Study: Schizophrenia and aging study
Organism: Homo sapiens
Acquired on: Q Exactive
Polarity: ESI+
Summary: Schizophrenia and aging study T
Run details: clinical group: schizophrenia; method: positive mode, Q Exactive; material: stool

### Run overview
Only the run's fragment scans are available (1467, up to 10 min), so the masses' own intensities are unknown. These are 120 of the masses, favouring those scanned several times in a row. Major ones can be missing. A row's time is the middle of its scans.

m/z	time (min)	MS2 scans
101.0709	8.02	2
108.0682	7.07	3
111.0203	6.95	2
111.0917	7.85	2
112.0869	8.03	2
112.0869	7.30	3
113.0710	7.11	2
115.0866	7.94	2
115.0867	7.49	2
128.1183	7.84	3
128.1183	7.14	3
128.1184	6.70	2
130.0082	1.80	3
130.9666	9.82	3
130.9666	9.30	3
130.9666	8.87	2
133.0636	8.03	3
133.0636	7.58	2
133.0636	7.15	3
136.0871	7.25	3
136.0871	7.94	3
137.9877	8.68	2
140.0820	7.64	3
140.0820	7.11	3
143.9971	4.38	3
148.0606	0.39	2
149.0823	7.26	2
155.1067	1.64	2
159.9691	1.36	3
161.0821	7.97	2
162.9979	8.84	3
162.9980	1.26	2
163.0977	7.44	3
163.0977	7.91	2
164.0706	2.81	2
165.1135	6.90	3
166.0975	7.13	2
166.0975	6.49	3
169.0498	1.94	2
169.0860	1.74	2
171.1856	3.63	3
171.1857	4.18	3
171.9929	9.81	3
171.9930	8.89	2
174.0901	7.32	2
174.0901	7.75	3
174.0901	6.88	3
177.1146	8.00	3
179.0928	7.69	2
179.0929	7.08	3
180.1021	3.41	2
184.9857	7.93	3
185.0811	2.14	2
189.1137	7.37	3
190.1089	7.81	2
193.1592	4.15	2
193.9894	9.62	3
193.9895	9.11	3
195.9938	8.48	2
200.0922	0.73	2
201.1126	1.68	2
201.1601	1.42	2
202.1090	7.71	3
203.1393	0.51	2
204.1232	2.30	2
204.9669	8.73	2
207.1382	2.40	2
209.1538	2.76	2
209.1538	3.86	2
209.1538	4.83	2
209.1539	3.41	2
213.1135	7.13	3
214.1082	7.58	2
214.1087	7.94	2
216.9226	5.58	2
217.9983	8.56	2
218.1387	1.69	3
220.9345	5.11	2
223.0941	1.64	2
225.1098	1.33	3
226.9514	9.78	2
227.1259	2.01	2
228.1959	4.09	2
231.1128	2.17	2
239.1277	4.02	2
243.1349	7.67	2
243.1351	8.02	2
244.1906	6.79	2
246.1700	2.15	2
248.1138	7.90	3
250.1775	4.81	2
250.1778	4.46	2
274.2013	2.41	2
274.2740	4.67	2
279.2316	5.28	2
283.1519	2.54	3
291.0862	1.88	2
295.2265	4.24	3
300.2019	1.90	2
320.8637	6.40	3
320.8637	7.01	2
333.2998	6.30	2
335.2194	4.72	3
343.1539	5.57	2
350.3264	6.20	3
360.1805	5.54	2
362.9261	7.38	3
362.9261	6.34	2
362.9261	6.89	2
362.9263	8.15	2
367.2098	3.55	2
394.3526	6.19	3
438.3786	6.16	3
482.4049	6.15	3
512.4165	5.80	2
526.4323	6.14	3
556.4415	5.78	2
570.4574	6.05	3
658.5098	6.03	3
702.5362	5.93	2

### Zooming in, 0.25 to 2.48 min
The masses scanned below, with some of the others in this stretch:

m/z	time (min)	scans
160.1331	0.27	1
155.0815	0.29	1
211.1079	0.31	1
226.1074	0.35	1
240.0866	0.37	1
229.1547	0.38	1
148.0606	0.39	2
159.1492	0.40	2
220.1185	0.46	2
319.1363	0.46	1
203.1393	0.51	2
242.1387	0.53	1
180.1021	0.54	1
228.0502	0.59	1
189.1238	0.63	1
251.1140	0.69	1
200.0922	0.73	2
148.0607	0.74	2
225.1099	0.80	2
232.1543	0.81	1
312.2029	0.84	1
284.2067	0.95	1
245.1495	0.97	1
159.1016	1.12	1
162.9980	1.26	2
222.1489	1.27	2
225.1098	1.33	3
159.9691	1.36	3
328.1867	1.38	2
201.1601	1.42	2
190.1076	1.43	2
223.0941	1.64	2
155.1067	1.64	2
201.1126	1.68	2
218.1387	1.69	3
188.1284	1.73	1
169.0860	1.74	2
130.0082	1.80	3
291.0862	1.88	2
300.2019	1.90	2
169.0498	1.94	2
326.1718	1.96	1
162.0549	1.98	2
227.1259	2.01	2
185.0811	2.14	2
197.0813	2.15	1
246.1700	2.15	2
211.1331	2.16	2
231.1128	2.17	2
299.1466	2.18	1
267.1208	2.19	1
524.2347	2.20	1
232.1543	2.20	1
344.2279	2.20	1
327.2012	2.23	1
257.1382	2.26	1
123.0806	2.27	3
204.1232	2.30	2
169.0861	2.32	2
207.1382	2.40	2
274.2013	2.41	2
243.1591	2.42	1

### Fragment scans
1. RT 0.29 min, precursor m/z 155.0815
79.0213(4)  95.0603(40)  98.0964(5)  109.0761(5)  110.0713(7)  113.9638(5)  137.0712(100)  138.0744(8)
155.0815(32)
Ion C7H11N2O2+, likely [M+H]+ of C7H10N2O2; structure open.
Candidates for C7H10N2O2 [M+H]+, with the chance of each: 3-(1-methylimidazol-4-yl)propanoic acid, Cn1cnc(CCC(=O)O)c1 (0.13) | none of these (0.87)
Peak assignments: 95.0603 C5H7N2+ (loss of C2H4O2) | 109.0761 C6H9N2+ (loss of CH2O2) | 137.0712 C7H9N2O+ (loss of H2O) | 155.0815 C7H11N2O2+ precursor

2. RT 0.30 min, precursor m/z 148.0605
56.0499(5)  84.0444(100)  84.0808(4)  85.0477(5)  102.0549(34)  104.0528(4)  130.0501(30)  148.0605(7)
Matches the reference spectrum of glutamic acid. Formula C5H9NO4, ion [M+H]+, structure NC(CCC(=O)O)C(=O)O. Belongs to Organic acids and derivatives > Carboxylic acids and derivatives.
Peak assignments: 56.0499 C3H6N+ (loss of C2H4O4) | 84.0444 C4H6NO+ (loss of CH2O2 + H2O) | 102.0549 C4H8NO2+ (loss of CH2O2) | 130.0501 C5H8NO3+ (loss of H2O) | 148.0605 C5H10NO4+ precursor

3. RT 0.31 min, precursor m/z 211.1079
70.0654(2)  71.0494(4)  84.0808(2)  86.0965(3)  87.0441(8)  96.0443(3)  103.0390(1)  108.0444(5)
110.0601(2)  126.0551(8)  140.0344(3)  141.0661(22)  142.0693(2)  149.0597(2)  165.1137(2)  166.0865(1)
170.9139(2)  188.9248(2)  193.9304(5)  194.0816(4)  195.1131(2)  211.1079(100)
The ion is C10H15N2O3+.
Peak assignments: 70.0654 C4H8N+ | 71.0494 C4H7O+ | 84.0808 C5H10N+ | 86.0965 C5H12N+ | 87.0441 C4H7O2+ | 96.0443 C5H6NO+ | 103.0390 C4H7O3+ | 108.0444 C6H6NO+ | 110.0601 C6H8NO+ | 126.0551 C6H8NO2+ (loss of C4H7NO) | 140.0344 C6H6NO3+ (loss of C4H9N) | 141.0661 C6H9N2O2+ (loss of C4H6O) | 149.0597 C9H9O2+ (loss of CH6N2O) | 166.0865 C9H12NO2+ (loss of CH3NO) | 194.0816 C10H12NO3+ (loss of NH3) | 211.1079 C10H15N2O3+ precursor

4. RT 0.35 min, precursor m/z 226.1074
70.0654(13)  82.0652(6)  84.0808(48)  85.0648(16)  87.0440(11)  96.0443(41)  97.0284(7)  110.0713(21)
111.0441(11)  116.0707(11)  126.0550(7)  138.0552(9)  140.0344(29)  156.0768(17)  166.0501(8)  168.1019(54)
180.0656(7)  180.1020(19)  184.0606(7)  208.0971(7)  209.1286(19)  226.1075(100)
Ion C11H16NO4+, likely [M+H]+ of C11H15NO4; structure open.
Peak assignments: 70.0654 C4H8N+ | 82.0652 C5H8N+ | 84.0808 C5H10N+ | 85.0648 C5H9O+ | 87.0440 C4H7O2+ | 96.0443 C5H6NO+ | 97.0284 C5H5O2+ | 111.0441 C6H7O2+ | 116.0707 C5H10NO2+ | 126.0550 C6H8NO2+ | 138.0552 C7H8NO2+ (loss of C4H8O2) | 140.0344 C6H6NO3+ (loss of C5H10O) | 166.0501 C8H8NO3+ (loss of C3H8O) | 168.1019 C9H14NO2+ (loss of C2H2O2) | 180.0656 C9H10NO3+ (loss of C2H6O) | 180.1020 C10H14NO2+ (loss of CH2O2) | 184.0606 C8H10NO4+ (loss of C3H6) | 208.0971 C11H14NO3+ (loss of H2O) | 226.1075 C11H16NO4+ precursor

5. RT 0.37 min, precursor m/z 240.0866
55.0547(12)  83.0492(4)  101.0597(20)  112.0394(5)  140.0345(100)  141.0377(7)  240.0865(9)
Ion C11H14NO5+, likely [M+H]+ of C11H13NO5; structure open. Class: Pyridines and derivatives.
Peak assignments: 55.0547 C4H7+ | 83.0492 C5H7O+ | 101.0597 C5H9O2+ | 112.0394 C5H6NO2+ | 140.0345 C6H6NO3+ | 240.0865 C11H14NO5+ precursor

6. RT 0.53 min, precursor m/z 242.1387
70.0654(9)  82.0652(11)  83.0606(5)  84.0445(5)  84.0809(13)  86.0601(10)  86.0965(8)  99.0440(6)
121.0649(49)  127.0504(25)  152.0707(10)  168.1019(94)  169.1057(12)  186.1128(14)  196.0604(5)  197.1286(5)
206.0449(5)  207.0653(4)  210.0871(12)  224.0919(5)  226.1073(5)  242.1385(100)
Ion formula probably C12H20NO4+.
Peak assignments: 70.0654 C4H8N+ | 82.0652 C5H8N+ | 84.0445 C4H6NO+ | 84.0809 C5H10N+ | 86.0601 C4H8NO+ | 86.0965 C5H12N+ | 99.0440 C5H7O2+ | 121.0649 C8H9O+ | 152.0707 C8H10NO2+ (loss of C4H10O2) | 168.1019 C9H14NO2+ (loss of C3H6O2) | 186.1128 C9H16NO3+ (loss of C3H4O) | 226.1073 C11H16NO4+ (loss of CH4) | 242.1385 C12H20NO4+ precursor

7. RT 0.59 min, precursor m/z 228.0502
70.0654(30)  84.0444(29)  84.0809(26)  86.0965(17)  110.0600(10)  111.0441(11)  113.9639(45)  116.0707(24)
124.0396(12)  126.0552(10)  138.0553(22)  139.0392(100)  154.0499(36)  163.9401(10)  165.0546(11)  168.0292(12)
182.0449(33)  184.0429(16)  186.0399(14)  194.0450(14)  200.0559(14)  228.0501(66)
Ion C9H10NO6+, likely [M+H]+ of C9H9NO6; structure open.
Peak assignments: 84.0444 C4H6NO+ | 110.0600 C6H8NO+ | 111.0441 C6H7O2+ | 124.0396 C6H6NO2+ | 126.0552 C6H8NO2+ | 138.0553 C7H8NO2+ (loss of C2H2O4) | 139.0392 C7H7O3+ (loss of C2H3NO3) | 154.0499 C7H8NO3+ (loss of C2H2O3) | 168.0292 C7H6NO4+ (loss of C2H4O2) | 182.0449 C8H8NO4+ (loss of CH2O2) | 186.0399 C7H8NO5+ (loss of C2H2O) | 200.0559 C8H10NO5+ (loss of CO) | 228.0501 C9H10NO6+ precursor

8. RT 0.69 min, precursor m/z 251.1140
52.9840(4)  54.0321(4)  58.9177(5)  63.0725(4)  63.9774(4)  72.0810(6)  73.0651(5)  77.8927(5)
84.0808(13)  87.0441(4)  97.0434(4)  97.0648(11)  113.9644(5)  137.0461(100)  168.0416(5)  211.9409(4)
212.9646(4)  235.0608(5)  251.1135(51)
Ion C11H15N4O3+, likely [M+H]+ of C11H14N4O3; structure open. A better scan would help confirm this.
Peak assignments: 72.0810 C4H10N+ | 73.0651 C4H9O+ | 84.0808 C5H10N+ | 87.0441 C4H7O2+ | 97.0648 C6H9O+ | 137.0461 C5H5N4O+ | 251.1135 C11H15N4O3+ precursor

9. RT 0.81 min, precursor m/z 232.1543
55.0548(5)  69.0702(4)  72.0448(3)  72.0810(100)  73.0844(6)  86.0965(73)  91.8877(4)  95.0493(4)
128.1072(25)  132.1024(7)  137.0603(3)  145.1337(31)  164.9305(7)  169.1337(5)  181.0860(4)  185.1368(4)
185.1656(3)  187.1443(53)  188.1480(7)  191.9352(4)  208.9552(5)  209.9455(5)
The ion is C11H22NO4+. Class: Carboxylic acids and derivatives. A better scan would help confirm this.
Peak assignments: 55.0548 C4H7+ | 72.0810 C4H10N+ | 86.0965 C5H12N+ | 128.1072 C7H14NO+ | 132.1024 C6H14NO2+

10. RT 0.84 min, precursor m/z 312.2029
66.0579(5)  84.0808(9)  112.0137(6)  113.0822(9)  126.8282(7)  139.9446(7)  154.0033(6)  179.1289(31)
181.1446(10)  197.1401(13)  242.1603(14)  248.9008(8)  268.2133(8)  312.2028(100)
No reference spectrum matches. Ranked ion formulas (unconfirmed): C14H26N5O3+ 0.38. Losses from the precursor: CO2 to 268.2133. By mass alone: 113.0822 C4H9N4+, 84.0808 C5H10N+. Commonly read as 84.0808 (lysine or pipecolate immonium), though other structures fit.

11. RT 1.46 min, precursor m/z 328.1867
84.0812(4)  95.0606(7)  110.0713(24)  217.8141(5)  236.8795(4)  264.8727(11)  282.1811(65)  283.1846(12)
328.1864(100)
Ion formula probably C15H26N3O5+.
Candidates for C15H25N3O5 [M+H]+, with the chance of each: O=C(CCCCCCC(O)CO)NC(Cc1cnc[nH]1)C(=O)O (in silico) (0.05) | O=C(CC(O)CCCCCCO)NC(Cc1cnc[nH]1)C(=O)O (in silico) (0.05) | none of these (0.90)
Peak assignments: 84.0812 C5H10N+ | 95.0606 C5H7N2+ | 110.0713 C5H8N3+ | 282.1811 C14H24N3O3+ (loss of CH2O2) | 328.1864 C15H26N3O5+ precursor

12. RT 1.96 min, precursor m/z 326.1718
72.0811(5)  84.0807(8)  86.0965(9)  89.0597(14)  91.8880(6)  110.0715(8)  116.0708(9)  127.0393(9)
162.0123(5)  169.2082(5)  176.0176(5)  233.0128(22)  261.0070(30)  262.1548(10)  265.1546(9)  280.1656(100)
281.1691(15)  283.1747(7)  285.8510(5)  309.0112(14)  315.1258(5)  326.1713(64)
Ion C15H24N3O5+, likely [M+H]+ of C15H23N3O5; structure open.
Candidates for C15H23N3O5 [M+H]+, with the chance of each: O=C(O)CCCCCCCC(=O)NC(Cc1cnc[nH]1)C(=O)O (in silico) (0.13) | none of these (0.87)
Peak assignments: 72.0811 C4H10N+ | 84.0807 C5H10N+ | 86.0965 C5H12N+ | 89.0597 C4H9O2+ | 110.0715 C5H8N3+ | 116.0708 C5H10NO2+ | 127.0393 C6H7O3+ | 262.1548 C14H20N3O2+ (loss of CH2O2 + H2O) | 265.1546 C14H21N2O3+ (loss of CH3NO2) | 280.1656 C14H22N3O3+ (loss of CH2O2) | 326.1713 C15H24N3O5+ precursor

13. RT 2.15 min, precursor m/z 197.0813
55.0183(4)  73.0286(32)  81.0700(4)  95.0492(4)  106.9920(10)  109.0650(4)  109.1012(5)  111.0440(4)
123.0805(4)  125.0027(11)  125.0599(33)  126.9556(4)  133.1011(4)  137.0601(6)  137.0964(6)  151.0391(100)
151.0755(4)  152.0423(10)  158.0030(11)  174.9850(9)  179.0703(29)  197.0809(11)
The ion is C10H13O4+. Class: Organooxygen compounds.
Peak assignments: 73.0286 C3H5O2+ | 95.0492 C6H7O+ | 109.1012 C8H13+ (loss of C2O4) | 123.0805 C8H11O+ (loss of C2H2O3) | 125.0599 C7H9O2+ (loss of C3H4O2) | 137.0601 C8H9O2+ (loss of C2H4O2) | 151.0391 C8H7O3+ (loss of C2H6O) | 151.0755 C9H11O2+ (loss of CH2O2) | 179.0703 C10H11O3+ (loss of H2O) | 197.0809 C10H13O4+ precursor

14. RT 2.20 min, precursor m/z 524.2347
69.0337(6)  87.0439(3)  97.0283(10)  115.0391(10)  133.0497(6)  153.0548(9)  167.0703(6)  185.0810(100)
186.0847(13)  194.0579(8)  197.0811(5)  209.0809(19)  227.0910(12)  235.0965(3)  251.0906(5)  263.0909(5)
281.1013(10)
Ion C22H38NO13+, likely [M+NH4]+ of C22H34O13; structure open.
Peak assignments: 69.0337 C4H5O+ | 97.0283 C5H5O2+ | 115.0391 C5H7O3+ | 133.0497 C5H9O4+ | 153.0548 C8H9O3+ | 167.0703 C9H11O3+ | 185.0810 C9H13O4+ | 197.0811 C10H13O4+ | 209.0809 C11H13O4+ | 227.0910 C11H15O5+ | 251.0906 C13H15O5+ | 263.0909 C14H15O5+ | 281.1013 C14H17O6+

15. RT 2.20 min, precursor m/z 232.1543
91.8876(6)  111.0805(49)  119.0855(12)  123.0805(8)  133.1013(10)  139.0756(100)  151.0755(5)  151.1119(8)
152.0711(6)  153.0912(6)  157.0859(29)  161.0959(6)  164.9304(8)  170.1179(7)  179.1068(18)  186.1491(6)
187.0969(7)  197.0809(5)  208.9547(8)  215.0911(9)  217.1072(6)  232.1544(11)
The ion is C11H22NO4+.
Peak assignments: 111.0805 C7H11O+ | 119.0855 C9H11+ | 123.0805 C8H11O+ | 133.1013 C10H13+ | 139.0756 C8H11O2+ | 151.0755 C9H11O2+ | 151.1119 C10H15O+ | 152.0711 C8H10NO2+ | 153.0912 C9H13O2+ | 157.0859 C8H13O3+ (loss of C3H9NO) | 161.0959 C11H13O+ | 170.1179 C9H16NO2+ (loss of C2H6O2) | 179.1068 C11H15O2+ (loss of 2 H2O + NH3) | 186.1491 C10H20NO2+ (loss of CH2O2) | 187.0969 C9H15O4+ (loss of C2H7N) | 232.1544 C11H22NO4+ precursor

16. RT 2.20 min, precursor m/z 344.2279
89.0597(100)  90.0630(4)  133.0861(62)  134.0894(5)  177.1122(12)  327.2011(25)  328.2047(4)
[M+NH4]+ of C14H30O8: heptaethylene glycol, OCCOCCOCCOCCOCCOCCOCCO. Class: Organooxygen compounds.
Candidates for C14H30O8 [M+NH4]+, with the chance of each: heptaethylene glycol, OCCOCCOCCOCCOCCOCCOCCO (0.96) | none of these (0.04)
Peak assignments: 89.0597 C4H9O2+ | 133.0861 C6H13O3+ | 177.1122 C8H17O4+ | 327.2011 C14H31O8+ (loss of NH3)

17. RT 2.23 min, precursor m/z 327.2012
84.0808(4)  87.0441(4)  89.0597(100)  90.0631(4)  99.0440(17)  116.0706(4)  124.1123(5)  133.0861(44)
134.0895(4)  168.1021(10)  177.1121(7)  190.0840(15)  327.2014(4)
Elutes with scan 16, and together they fit one molecule, C14H30O8, as [M+NH4]+ there and [M+H]+ here. [M+H]+ of C14H30O8: heptaethylene glycol, OCCOCCOCCOCCOCCOCCOCCO. Class: Organooxygen compounds.
Candidates for C14H30O8 [M+H]+, with the chance of each: heptaethylene glycol, OCCOCCOCCOCCOCCOCCOCCO (0.97) | none of these (0.03)
Peak assignments: 87.0441 C4H7O2+ | 89.0597 C4H9O2+ | 99.0440 C5H7O2+ | 133.0861 C6H13O3+ | 177.1121 C8H17O4+ | 327.2014 C14H31O8+ precursor

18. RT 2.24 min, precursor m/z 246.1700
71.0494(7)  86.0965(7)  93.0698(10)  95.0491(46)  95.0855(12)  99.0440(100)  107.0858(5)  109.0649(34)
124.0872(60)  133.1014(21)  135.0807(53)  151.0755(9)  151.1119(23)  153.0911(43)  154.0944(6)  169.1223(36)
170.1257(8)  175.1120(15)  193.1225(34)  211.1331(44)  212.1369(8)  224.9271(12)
Ion C12H24NO4+, likely [M+NH4]+ of C12H20O4; structure open.
Peak assignments: 71.0494 C4H7O+ | 93.0698 C7H9+ | 95.0491 C6H7O+ | 95.0855 C7H11+ | 99.0440 C5H7O2+ | 107.0858 C8H11+ | 109.0649 C7H9O+ | 133.1014 C10H13+ | 135.0807 C9H11O+ | 151.0755 C9H11O2+ | 151.1119 C10H15O+ | 153.0911 C9H13O2+ | 169.1223 C10H17O2+ (loss of C2H7NO2) | 175.1120 C12H15O+ | 193.1225 C12H17O2+ (loss of 2 H2O + NH3) | 211.1331 C12H19O3+ (loss of H2O + NH3)

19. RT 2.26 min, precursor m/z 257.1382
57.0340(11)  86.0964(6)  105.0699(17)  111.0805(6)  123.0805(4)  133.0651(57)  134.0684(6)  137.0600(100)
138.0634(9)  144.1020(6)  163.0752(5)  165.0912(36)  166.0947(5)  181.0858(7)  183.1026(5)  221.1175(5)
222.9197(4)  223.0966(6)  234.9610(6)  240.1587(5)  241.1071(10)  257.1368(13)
Ion C13H21O5+, likely [M+H]+ of C13H20O5; structure open.
Candidates for C13H20O5 [M+H]+, with the chance of each: 2-[4-(3-Hydroxypropyl)-2-methoxyphenoxy]-1,3-propanediol, COc1cc(CCCO)ccc1OC(CO)CO (0.17) | none of these (0.83)
Peak assignments: 57.0340 C3H5O+ | 105.0699 C8H9+ | 111.0805 C7H11O+ | 123.0805 C8H11O+ | 133.0651 C9H9O+ | 137.0600 C8H9O2+ | 163.0752 C10H11O2+ | 165.0912 C10H13O2+ (loss of C3H8O3) | 181.0858 C10H13O3+ (loss of C3H8O2) | 183.1026 C10H15O3+ (loss of C3H6O2) | 221.1175 C13H17O3+ (loss of 2 H2O) | 223.0966 C12H15O4+ | 241.1071 C12H17O5+ (loss of CH4) | 257.1368 C13H21O5+ precursor

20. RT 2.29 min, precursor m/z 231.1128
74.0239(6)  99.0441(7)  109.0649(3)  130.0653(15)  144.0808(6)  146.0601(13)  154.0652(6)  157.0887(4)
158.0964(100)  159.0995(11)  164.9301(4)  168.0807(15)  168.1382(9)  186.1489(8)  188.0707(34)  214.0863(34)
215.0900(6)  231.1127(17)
[M+H]+, C13H14N2O2, C1c2c([nH]c3ccccc23)C(C)NC1C(=O)O, Tetrahydroharman-3-carboxylic acid [level 2]. Class: Harmala alkaloids.
Peak assignments: 74.0239 C2H4NO2+ | 130.0653 C9H8N+ indolylmethyl (quinolinium) | 144.0808 C10H10N+ (loss of C3H5NO2) | 146.0601 C9H8NO+ (loss of C4H7NO) | 154.0652 C11H8N+ (loss of C2H7NO2) | 158.0964 C11H12N+ (loss of C2H3NO2) | 168.0807 C12H10N+ (loss of CH5NO2) | 188.0707 C11H10NO2+ (loss of C2H5N) | 214.0863 C13H12NO2+ (loss of NH3) | 231.1127 C13H15N2O2+ precursor

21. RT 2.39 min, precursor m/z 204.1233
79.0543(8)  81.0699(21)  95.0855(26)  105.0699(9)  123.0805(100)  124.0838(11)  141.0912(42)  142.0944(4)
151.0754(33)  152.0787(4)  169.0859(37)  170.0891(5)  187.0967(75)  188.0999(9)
The ion is C9H18NO4+.
Peak assignments: 79.0543 C6H7+ | 81.0699 C6H9+ | 95.0855 C7H11+ | 105.0699 C8H9+ | 123.0805 C8H11O+ | 141.0912 C8H13O2+ (loss of CH5NO2) | 151.0754 C9H11O2+ (loss of 2 H2O + NH3) | 169.0859 C9H13O3+ (loss of H2O + NH3) | 187.0967 C9H15O4+ (loss of NH3)

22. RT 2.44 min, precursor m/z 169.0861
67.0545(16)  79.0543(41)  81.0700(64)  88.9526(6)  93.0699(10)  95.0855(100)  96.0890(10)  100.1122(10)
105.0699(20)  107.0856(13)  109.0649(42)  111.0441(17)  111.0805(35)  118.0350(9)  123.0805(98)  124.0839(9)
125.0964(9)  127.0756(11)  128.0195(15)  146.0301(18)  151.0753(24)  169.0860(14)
The ion is C9H13O3+.
Peak assignments: 67.0545 C5H7+ | 79.0543 C6H7+ (loss of C3H6O3) | 81.0700 C6H9+ (loss of C3H4O3) | 93.0699 C7H9+ (loss of C2H4O3) | 95.0855 C7H11+ (loss of C2H2O3) | 105.0699 C8H9+ (loss of CH2O2 + H2O) | 107.0856 C8H11+ (loss of CH2O3) | 109.0649 C7H9O+ (loss of C2H4O2) | 111.0441 C6H7O2+ (loss of C3H6O) | 111.0805 C7H11O+ (loss of C2H2O2) | 123.0805 C8H11O+ (loss of CH2O2) | 125.0964 C8H13O+ (loss of CO2) | 127.0756 C7H11O2+ (loss of C2H2O) | 151.0753 C9H11O2+ (loss of H2O) | 169.0860 C9H13O3+ precursor

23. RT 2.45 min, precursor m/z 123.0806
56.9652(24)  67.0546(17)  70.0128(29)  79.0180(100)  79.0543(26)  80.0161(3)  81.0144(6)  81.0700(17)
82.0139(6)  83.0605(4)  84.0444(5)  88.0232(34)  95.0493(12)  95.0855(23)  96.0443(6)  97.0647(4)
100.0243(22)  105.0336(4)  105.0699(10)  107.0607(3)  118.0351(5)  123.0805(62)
Ion C8H11O+, likely [M+H]+ of C8H10O; structure open.
Peak assignments: 67.0546 C5H7+ (loss of C3H4O) | 79.0180 C5H3O+ (loss of C3H8) | 79.0543 C6H7+ (loss of C2H4O) | 81.0700 C6H9+ (loss of C2H2O) | 95.0493 C6H7O+ (loss of C2H4) | 95.0855 C7H11+ (loss of CO) | 105.0699 C8H9+ (loss of H2O) | 123.0805 C8H11O+ precursor

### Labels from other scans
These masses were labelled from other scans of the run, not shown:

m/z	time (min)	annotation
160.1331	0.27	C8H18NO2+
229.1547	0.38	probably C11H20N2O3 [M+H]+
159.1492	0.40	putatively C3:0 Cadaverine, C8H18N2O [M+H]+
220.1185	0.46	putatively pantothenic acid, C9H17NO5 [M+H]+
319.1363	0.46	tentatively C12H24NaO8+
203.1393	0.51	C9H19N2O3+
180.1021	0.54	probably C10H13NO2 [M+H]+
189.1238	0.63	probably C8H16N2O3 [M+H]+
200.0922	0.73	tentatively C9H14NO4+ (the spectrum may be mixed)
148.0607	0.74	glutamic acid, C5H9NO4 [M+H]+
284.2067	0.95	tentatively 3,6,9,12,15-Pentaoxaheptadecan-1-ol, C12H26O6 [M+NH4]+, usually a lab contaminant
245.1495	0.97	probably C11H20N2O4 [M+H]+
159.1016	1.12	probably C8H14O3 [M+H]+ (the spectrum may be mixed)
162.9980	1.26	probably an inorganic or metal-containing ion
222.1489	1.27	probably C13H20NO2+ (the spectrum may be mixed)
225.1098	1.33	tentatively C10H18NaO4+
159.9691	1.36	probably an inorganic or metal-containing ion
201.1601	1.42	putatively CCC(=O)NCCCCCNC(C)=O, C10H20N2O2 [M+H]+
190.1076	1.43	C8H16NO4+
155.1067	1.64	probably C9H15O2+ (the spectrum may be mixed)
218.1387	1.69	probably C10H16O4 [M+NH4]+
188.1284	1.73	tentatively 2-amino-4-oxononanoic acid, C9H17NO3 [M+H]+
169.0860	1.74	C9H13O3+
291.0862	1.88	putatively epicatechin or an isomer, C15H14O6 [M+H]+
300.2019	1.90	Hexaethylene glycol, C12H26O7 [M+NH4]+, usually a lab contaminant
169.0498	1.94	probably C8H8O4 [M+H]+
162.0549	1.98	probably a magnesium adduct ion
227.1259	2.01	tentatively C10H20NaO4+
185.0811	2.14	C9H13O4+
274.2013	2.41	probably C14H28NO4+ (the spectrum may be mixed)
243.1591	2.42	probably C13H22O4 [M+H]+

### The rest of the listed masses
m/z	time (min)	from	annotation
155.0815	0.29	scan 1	probably C7H10N2O2 [M+H]+
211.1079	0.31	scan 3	C10H15N2O3+
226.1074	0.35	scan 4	probably C11H15NO4 [M+H]+
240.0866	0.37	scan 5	probably C11H13NO5 [M+H]+
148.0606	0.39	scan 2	putatively glutamic acid, C5H9NO4 [M+H]+
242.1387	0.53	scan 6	tentatively C12H20NO4+
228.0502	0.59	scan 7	probably C9H9NO6 [M+H]+
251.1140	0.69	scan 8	probably C11H14N4O3 [M+H]+
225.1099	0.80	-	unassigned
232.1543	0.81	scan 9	probably C11H22NO4+
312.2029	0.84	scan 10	unassigned
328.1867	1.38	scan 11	tentatively C15H26N3O5+
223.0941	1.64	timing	probably [M+Na]+ of the molecule that gives 218.1387 (C10H16O4)
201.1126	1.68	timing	probably [M+H]+ of the molecule that gives 218.1387 (C10H16O4)
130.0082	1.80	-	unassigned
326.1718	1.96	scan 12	probably C15H23N3O5 [M+H]+
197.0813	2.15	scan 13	C10H13O4+
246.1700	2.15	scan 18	probably C12H20O4 [M+NH4]+
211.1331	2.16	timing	probably [M+H-H2O]+ of the molecule that gives 246.1700 (C12H20O4)
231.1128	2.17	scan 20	putatively Tetrahydroharman-3-carboxylic acid, C13H14N2O2 [M+H]+
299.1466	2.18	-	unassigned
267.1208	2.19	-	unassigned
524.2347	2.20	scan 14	probably C22H34O13 [M+NH4]+
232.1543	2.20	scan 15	C11H22NO4+
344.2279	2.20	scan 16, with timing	probably [M+NH4]+ of the molecule that gives 327.2012 (heptaethylene glycol), usually a lab contaminant
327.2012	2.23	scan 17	heptaethylene glycol, C14H30O8 [M+H]+, usually a lab contaminant
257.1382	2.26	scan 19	probably C13H20O5 [M+H]+
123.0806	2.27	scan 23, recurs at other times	probably C8H10O [M+H]+ (perhaps background, or a peak's tail)
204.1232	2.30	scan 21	C9H18NO4+
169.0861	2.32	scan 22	C9H13O3+
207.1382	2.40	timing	probably [M+H-2H2O]+ of the molecule that gives 243.1591 (C13H22O4)

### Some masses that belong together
- At 1.69 min, 3 masses probably come from one molecule, C10H16O4: 218.1387 [M+NH4]+, 201.1126 [M+H]+ and 223.0941 [M+Na]+.
- At 2.15 min, 2 masses probably come from one molecule, C12H20O4: 246.1700 [M+NH4]+ and 211.1331 [M+H-H2O]+.
- At 2.23 min, 2 masses probably come from one molecule, heptaethylene glycol (C14H30O8), usually a lab contaminant: 327.2012 [M+H]+ and 344.2279 [M+NH4]+.
- At 2.42 min, 2 masses probably come from one molecule, C13H22O4: 243.1591 [M+H]+ and 207.1382 [M+H-2H2O]+.